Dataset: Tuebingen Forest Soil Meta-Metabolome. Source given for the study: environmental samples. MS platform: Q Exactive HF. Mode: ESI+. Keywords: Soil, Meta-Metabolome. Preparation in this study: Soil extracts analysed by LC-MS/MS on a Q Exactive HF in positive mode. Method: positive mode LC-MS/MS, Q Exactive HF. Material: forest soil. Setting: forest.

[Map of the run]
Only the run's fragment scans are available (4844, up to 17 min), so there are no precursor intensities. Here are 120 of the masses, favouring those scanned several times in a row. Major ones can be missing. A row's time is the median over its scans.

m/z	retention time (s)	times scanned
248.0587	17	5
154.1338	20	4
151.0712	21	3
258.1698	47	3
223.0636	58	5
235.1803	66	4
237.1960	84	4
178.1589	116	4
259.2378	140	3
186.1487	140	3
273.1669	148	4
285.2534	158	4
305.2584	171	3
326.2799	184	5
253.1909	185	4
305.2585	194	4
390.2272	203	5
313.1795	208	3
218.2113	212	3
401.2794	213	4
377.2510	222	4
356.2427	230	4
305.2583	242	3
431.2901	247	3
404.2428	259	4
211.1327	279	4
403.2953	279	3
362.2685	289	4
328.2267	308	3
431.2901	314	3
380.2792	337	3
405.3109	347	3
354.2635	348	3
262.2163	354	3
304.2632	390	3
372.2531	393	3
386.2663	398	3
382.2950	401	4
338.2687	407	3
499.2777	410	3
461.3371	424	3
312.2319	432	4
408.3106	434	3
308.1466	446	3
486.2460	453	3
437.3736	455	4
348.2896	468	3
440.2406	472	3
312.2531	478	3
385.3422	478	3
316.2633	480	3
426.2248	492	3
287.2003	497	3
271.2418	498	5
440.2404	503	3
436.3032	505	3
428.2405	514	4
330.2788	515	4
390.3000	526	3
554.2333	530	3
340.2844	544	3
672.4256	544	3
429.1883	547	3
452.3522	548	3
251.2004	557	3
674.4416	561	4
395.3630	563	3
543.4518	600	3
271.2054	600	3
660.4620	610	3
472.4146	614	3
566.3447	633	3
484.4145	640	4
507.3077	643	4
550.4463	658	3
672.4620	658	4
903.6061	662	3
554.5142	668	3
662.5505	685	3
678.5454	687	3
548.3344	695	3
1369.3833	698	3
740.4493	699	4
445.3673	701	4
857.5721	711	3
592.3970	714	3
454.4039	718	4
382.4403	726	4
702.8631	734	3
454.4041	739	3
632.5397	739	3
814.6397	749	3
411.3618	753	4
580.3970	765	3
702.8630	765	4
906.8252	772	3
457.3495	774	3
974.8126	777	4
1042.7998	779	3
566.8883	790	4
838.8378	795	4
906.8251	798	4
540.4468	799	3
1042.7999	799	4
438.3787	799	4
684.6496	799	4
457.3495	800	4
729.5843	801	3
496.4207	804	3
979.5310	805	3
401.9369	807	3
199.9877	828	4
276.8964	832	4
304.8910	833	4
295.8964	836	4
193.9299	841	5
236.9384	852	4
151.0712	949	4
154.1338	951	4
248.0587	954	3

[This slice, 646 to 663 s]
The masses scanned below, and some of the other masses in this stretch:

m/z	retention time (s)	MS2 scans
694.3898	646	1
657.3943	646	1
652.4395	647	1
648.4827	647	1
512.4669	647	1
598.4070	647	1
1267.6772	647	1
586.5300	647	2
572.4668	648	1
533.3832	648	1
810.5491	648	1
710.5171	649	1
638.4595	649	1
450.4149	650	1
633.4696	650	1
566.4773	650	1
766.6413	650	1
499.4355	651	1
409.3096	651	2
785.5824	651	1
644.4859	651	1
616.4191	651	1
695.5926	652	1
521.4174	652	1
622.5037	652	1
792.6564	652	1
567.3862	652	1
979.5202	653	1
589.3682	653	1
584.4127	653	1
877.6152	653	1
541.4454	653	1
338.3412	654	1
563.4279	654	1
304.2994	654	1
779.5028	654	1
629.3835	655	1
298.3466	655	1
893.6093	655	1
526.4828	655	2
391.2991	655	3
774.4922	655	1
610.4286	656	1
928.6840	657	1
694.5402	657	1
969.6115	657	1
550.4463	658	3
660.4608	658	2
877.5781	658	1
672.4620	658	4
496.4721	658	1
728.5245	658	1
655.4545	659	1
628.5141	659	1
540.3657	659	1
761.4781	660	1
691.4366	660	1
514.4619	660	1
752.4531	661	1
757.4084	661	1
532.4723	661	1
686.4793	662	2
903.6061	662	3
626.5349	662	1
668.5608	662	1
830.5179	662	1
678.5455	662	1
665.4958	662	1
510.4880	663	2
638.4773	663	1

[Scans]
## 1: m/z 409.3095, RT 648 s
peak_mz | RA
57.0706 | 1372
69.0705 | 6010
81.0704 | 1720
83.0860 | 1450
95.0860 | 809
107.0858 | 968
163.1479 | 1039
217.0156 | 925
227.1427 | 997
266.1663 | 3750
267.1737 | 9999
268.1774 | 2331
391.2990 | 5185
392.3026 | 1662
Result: The ion is C28H41O2+. A better scan would help confirm this.
Peak formulas, by exact mass:
57.0706 C4H9+
69.0705 C5H9+
81.0704 C6H9+
83.0860 C6H11+
95.0860 C7H11+
107.0858 C8H11+
163.1479 C12H19+
227.1427 C16H19O+
266.1663 C19H22O+•
267.1737 C19H23O+
391.2990 C28H39O+ (H2O lost)

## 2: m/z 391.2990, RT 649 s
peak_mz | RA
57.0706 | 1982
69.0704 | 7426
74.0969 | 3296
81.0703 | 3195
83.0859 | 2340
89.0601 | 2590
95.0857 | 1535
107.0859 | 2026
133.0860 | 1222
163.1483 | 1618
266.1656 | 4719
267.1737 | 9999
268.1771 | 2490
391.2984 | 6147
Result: Best ion formula, uncertain: C28H39O+.
Peak formulas, by exact mass:
57.0706 C4H9+
69.0704 C5H9+
81.0703 C6H9+
83.0859 C6H11+
95.0857 C7H11+
107.0859 C8H11+
163.1483 C12H19+
267.1737 C19H23O+
391.2984 precursor

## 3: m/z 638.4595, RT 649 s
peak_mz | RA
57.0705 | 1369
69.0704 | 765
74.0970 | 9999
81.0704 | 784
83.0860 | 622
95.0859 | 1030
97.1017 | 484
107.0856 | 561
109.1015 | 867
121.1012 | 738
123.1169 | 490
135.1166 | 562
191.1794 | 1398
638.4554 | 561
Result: By mass alone: 109.1015 C8H13+, 107.0856 C8H11+, 95.0859 C7H11+, 83.0860 C6H11+, 81.0704 C6H9+.

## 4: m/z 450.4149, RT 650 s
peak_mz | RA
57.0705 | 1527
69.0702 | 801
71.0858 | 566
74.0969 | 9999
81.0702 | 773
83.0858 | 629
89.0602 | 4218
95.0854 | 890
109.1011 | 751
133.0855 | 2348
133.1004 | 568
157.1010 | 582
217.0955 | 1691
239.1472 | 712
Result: The ion is C25H56NO5+. A better scan would help confirm this.
Peak formulas, by exact mass:
57.0705 C4H9+
69.0702 C5H9+
71.0858 C5H11+
81.0702 C6H9+
83.0858 C6H11+
95.0854 C7H11+
109.1011 C8H13+

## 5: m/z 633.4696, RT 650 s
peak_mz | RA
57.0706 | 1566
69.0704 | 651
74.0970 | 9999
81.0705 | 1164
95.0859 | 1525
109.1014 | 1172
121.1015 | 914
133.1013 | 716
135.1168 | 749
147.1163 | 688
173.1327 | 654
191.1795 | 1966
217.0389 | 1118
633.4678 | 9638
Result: Best ion formula, uncertain: C36H66NaO7+. Another ion of the same compound would help confirm this.

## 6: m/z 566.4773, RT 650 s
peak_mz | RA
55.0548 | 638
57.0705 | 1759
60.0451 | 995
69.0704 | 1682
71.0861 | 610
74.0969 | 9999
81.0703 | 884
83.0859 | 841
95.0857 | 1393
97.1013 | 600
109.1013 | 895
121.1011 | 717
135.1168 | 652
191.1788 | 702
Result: By mass alone: 109.1013 C8H13+, 97.1013 C7H13+, 95.0857 C7H11+, 83.0859 C6H11+, 81.0703 C6H9+.

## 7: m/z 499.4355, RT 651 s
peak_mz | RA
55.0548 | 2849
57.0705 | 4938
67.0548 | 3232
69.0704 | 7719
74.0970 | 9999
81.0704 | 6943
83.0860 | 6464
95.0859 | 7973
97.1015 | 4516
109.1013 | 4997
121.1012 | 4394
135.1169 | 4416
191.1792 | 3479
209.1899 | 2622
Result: Likely formula C30H58O5 ([M+H]+, ion C30H59O5+).
Peak formulas, by exact mass:
55.0548 C4H7+
57.0705 C4H9+
67.0548 C5H7+
69.0704 C5H9+
81.0704 C6H9+
83.0860 C6H11+
95.0859 C7H11+
97.1015 C7H13+
109.1013 C8H13+
191.1792 C14H23+
209.1899 C14H25O+

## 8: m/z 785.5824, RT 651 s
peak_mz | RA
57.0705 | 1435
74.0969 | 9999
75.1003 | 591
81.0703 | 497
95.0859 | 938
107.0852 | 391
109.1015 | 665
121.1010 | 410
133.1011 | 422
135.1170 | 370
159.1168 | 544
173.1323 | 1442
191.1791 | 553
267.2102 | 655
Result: By mass alone: 109.1015 C8H13+, 95.0859 C7H11+.

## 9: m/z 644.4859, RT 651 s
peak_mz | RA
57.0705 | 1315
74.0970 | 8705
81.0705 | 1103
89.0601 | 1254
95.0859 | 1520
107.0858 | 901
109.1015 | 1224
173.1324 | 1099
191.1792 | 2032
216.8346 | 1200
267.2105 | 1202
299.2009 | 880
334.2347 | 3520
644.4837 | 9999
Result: By mass alone: 109.1015 C8H13+, 107.0858 C8H11+, 95.0859 C7H11+, 89.0601 C4H9O2+.

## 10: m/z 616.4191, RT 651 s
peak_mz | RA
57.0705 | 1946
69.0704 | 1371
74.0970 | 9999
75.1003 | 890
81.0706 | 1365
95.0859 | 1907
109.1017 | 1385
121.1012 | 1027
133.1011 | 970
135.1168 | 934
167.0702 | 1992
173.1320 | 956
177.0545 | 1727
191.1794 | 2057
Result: By mass alone: 109.1017 C8H13+, 95.0859 C7H11+.

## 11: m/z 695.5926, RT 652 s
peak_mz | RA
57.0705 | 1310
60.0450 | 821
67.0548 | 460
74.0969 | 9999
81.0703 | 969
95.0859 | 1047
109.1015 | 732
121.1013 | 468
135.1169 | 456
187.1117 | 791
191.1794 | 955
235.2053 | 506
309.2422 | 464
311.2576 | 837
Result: By mass alone: 109.1015 C8H13+, 95.0859 C7H11+, 81.0703 C6H9+.

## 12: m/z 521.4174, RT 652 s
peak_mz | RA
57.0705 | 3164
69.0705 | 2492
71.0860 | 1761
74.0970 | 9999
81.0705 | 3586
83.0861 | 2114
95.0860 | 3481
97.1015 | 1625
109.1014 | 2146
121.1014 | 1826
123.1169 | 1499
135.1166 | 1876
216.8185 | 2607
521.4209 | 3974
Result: Comes out with scan 7, and the two masses fit one molecule, C30H58O5, as [M+H]+ there and [M+Na]+ here. The ion is then C30H58NaO5+.
Peak formulas, by exact mass:
57.0705 C4H9+
69.0705 C5H9+
71.0860 C5H11+
81.0705 C6H9+
83.0861 C6H11+
95.0860 C7H11+
97.1015 C7H13+
109.1014 C8H13+
521.4209 precursor

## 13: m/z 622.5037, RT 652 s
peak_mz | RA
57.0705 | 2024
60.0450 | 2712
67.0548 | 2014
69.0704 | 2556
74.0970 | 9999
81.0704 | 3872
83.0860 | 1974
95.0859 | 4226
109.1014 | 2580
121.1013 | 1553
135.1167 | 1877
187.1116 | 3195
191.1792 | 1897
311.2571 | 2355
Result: Best ion formula, uncertain: C37H68NO6+.
Peak formulas, by exact mass:
57.0705 C4H9+
67.0548 C5H7+
69.0704 C5H9+
81.0704 C6H9+
83.0860 C6H11+
95.0859 C7H11+
109.1014 C8H13+
187.1116 C13H15O+
191.1792 C14H23+

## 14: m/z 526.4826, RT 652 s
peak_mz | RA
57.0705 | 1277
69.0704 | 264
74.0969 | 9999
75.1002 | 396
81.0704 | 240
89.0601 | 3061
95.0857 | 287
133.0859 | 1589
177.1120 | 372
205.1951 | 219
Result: Best ion formula, uncertain: C32H64NO4+.
Peak formulas, by exact mass:
57.0705 C4H9+

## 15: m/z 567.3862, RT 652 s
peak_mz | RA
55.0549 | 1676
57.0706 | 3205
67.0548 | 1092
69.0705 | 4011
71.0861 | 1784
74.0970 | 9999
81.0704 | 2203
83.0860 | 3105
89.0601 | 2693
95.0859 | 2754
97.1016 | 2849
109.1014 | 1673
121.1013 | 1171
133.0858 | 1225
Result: By mass alone: 109.1014 C8H13+, 97.1016 C7H13+, 95.0859 C7H11+, 89.0601 C4H9O2+.

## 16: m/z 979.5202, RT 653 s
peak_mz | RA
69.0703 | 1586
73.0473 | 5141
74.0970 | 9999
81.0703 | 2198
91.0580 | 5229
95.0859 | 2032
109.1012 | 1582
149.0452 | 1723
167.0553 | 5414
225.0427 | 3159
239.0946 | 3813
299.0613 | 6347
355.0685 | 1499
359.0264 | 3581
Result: By mass alone: 109.1012 C8H13+, 95.0859 C7H11+, 81.0703 C6H9+, 69.0703 C5H9+.

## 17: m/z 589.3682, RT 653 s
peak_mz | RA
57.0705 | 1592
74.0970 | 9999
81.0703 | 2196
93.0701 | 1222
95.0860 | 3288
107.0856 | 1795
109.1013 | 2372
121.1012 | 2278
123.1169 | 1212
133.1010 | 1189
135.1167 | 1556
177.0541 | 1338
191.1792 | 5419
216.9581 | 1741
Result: By mass alone: 109.1013 C8H13+, 107.0856 C8H11+, 95.0860 C7H11+, 93.0701 C7H9+, 81.0703 C6H9+.

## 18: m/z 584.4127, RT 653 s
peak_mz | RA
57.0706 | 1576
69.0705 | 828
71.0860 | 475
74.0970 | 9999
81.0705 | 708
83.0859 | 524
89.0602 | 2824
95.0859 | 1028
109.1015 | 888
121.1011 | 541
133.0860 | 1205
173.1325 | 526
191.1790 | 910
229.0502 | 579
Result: By mass alone: 109.1015 C8H13+, 95.0859 C7H11+, 89.0602 C4H9O2+, 83.0859 C6H11+.

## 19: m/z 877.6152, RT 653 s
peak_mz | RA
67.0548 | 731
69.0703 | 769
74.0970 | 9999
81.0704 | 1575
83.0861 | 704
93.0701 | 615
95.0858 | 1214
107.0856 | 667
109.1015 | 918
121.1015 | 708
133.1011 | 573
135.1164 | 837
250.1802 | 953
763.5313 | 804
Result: By mass alone: 109.1015 C8H13+, 107.0856 C8H11+, 95.0858 C7H11+, 93.0701 C7H9+, 69.0703 C5H9+.

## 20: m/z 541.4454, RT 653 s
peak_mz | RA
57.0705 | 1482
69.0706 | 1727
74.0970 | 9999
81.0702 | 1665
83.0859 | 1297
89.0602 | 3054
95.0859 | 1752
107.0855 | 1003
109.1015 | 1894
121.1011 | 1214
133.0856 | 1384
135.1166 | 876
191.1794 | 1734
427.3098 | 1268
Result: By mass alone: 109.1015 C8H13+, 107.0855 C8H11+, 95.0859 C7H11+, 83.0859 C6H11+, 81.0702 C6H9+.

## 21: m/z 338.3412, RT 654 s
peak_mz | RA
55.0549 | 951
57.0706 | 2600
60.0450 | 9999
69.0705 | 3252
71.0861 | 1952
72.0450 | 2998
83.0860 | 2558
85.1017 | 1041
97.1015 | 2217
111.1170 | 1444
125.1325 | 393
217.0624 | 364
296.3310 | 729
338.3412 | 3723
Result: Likely formula C22H43NO ([M+H]+, ion C22H44NO+).
Structure candidates for C22H43NO [M+H]+, most likely first:
0.28 N-[(E,7R,11R)-3,7,11,15-tetramethylhexadec-2-enyl]acetamide, CC(=O)NCC=C(C)CCCC(C)CCCC(C)CCCC(C)C
0.08 CCCCCCCCC=CCCCCCCCCCCNC(C)=O (in silico)
0.64 not listed
Peak formulas, by exact mass:
55.0549 C4H7+
57.0706 C4H9+
60.0450 C2H6NO+
69.0705 C5H9+
71.0861 C5H11+
72.0450 C3H6NO+
83.0860 C6H11+
85.1017 C6H13+
97.1015 C7H13+
111.1170 C8H15+
296.3310 C20H42N+ (C2H2O lost)
338.3412 precursor

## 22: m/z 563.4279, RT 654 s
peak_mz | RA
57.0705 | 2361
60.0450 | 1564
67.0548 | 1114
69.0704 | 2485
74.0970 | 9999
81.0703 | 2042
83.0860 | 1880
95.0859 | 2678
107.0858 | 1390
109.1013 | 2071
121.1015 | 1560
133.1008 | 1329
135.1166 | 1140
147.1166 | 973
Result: By mass alone: 109.1013 C8H13+, 107.0858 C8H11+, 95.0859 C7H11+, 83.0860 C6H11+, 81.0703 C6H9+.

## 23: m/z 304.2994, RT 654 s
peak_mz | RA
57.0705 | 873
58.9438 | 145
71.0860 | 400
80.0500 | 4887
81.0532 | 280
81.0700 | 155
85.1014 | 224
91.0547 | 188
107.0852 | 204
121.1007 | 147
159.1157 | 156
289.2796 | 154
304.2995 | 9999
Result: Likely Cetylpyridinium, CCCCCCCCCCCCCCCC[n+]1ccccc1 or a close isomer (C21H38N, [M]+). A better scan would help confirm this.
Peak formulas, by exact mass:
57.0705 C4H9+
71.0860 C5H11+
80.0500 C5H6N+
85.1014 C6H13+
107.0852 C8H11+
304.2995 precursor

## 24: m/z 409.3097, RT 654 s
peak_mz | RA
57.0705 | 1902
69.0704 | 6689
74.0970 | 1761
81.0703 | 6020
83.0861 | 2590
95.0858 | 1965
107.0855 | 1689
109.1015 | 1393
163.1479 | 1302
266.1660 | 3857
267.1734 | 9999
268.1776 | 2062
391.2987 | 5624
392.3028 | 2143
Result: The ion is C28H41O2+.
Structure candidates for C28H40O2 [M+H]+, most likely first:
0.10 CC(C)C(C)C=CC(C)C1CCC2=C3C=CC4=CC(=O)CCC4(C)C3(O)CCC21C
0.04 CC(C)C(C)C=CC(C)C1CC(O)C2C3=C(CCC12C)C1(C)CCC=CC1=CC3=O (in silico)
0.03 CC(C)C(C)C=CC(C)C1CCC2(O)C3=CC=C4CC(=O)CCC4(C)C3=CCC12C (in silico)
0.83 not listed
Peak formulas, by exact mass:
57.0705 C4H9+
69.0704 C5H9+
81.0703 C6H9+
83.0861 C6H11+
95.0858 C7H11+
107.0855 C8H11+
109.1015 C8H13+
163.1479 C12H19+
266.1660 C19H22O+•
391.2987 C28H39O+ (H2O lost)

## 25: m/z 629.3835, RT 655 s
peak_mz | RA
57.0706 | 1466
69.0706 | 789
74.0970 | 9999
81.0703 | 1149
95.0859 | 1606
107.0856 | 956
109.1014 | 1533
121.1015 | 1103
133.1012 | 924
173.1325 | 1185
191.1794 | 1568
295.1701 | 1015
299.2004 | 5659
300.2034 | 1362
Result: Best ion formula, uncertain: C40H53O6+. Another ion of the same compound would help confirm this.
Peak formulas, by exact mass:
57.0706 C4H9+
69.0706 C5H9+
81.0703 C6H9+
95.0859 C7H11+
107.0856 C8H11+
109.1014 C8H13+
191.1794 C14H23+
295.1701 C20H23O2+
299.2004 C20H27O2+

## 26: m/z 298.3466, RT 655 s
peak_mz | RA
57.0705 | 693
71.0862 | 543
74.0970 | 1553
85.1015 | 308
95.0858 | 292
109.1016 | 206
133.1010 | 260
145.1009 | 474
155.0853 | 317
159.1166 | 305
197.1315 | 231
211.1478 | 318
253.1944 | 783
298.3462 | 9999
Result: The ion is C20H44N+.

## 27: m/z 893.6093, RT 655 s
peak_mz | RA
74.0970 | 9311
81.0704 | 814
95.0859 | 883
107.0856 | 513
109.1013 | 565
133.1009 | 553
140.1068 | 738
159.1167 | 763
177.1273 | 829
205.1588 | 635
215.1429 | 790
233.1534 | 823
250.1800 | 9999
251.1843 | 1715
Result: By mass alone: 140.1068 C8H14NO+, 109.1013 C8H13+, 107.0856 C8H11+, 95.0859 C7H11+.

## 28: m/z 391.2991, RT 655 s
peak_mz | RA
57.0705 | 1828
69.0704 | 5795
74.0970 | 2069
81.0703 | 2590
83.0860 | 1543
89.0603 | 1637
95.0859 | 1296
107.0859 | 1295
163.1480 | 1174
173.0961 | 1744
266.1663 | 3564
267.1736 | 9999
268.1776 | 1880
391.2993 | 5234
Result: Best ion formula, uncertain: C28H39O+.
Peak formulas, by exact mass:
57.0705 C4H9+
69.0704 C5H9+
81.0703 C6H9+
83.0860 C6H11+
95.0859 C7H11+
107.0859 C8H11+
163.1480 C12H19+
173.0961 C12H13O+
266.1663 C19H22O+•
267.1736 C19H23O+
391.2993 precursor

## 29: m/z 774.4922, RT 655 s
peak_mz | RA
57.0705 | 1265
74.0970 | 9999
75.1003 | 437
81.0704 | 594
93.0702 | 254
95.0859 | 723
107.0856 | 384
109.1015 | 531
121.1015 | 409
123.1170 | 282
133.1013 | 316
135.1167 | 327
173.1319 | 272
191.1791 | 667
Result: By mass alone: 109.1015 C8H13+, 95.0859 C7H11+, 81.0704 C6H9+.

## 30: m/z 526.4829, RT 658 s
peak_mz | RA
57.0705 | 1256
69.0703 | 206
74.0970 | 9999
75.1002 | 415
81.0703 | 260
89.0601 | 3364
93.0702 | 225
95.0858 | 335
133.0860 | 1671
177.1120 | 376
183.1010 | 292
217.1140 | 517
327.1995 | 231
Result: Best ion formula, uncertain: C32H64NO4+.
Peak formulas, by exact mass:
57.0705 C4H9+

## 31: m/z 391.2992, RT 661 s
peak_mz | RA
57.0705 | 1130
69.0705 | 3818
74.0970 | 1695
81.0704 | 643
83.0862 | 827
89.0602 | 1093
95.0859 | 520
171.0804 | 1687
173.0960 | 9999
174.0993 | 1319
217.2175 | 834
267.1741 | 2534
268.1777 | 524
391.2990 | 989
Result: The ion is C28H39O+. A better scan would help confirm this.
Peak formulas, by exact mass:
57.0705 C4H9+
69.0705 C5H9+
81.0704 C6H9+
83.0862 C6H11+
95.0859 C7H11+
171.0804 C12H11O+
173.0960 C12H13O+
267.1741 C19H23O+
391.2990 precursor

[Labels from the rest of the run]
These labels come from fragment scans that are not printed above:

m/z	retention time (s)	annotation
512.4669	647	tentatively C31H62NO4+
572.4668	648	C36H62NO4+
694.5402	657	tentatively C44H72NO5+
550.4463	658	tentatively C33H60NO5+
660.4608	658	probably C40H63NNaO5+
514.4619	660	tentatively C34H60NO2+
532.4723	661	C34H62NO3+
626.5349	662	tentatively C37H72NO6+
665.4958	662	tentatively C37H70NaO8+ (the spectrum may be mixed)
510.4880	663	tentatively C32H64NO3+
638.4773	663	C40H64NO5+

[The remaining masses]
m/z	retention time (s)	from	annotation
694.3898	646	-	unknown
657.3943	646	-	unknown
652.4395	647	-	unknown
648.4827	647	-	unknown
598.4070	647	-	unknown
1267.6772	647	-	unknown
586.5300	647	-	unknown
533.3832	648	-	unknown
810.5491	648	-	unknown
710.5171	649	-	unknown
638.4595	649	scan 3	unknown
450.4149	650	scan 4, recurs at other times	probably C25H56NO5+ (perhaps background, or a peak's tail)
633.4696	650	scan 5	tentatively C36H66NaO7+
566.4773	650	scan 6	unknown
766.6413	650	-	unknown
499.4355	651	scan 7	probably C30H58O5 [M+H]+
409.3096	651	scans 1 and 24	probably C28H41O2+
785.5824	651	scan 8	unknown
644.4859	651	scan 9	unknown
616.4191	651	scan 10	unknown
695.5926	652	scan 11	unknown
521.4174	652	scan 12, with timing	probably [M+Na]+ of the molecule that gives 499.4355 (C30H58O5)
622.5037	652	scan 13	tentatively C37H68NO6+
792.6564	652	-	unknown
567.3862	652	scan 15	unknown
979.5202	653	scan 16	unknown
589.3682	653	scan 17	unknown
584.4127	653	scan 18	unknown
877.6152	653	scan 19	unknown
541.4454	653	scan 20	unknown
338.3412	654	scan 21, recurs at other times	probably C22H43NO [M+H]+ (perhaps background, or a peak's tail)
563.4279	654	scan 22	unknown
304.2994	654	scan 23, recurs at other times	likely Cetylpyridinium or an isomer, C21H38N [M]+, usually a lab contaminant (perhaps background, or a peak's tail)
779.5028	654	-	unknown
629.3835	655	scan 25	tentatively C40H53O6+
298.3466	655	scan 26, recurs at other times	probably C20H44N+ (perhaps background, or a peak's tail)
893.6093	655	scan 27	unknown
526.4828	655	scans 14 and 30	tentatively C32H64NO4+
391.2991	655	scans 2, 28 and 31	tentatively C28H39O+
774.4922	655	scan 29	unknown
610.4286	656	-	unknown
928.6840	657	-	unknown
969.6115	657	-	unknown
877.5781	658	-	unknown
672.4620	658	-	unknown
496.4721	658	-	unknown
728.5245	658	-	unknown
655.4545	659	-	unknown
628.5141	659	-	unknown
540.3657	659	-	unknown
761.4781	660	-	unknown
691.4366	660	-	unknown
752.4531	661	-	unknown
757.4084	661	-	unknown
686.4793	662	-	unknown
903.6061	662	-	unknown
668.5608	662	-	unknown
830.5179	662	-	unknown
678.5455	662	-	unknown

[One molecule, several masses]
- At 651 s, 2 masses probably come from one molecule, C30H58O5: 499.4355 [M+H]+ and 521.4174 [M+Na]+.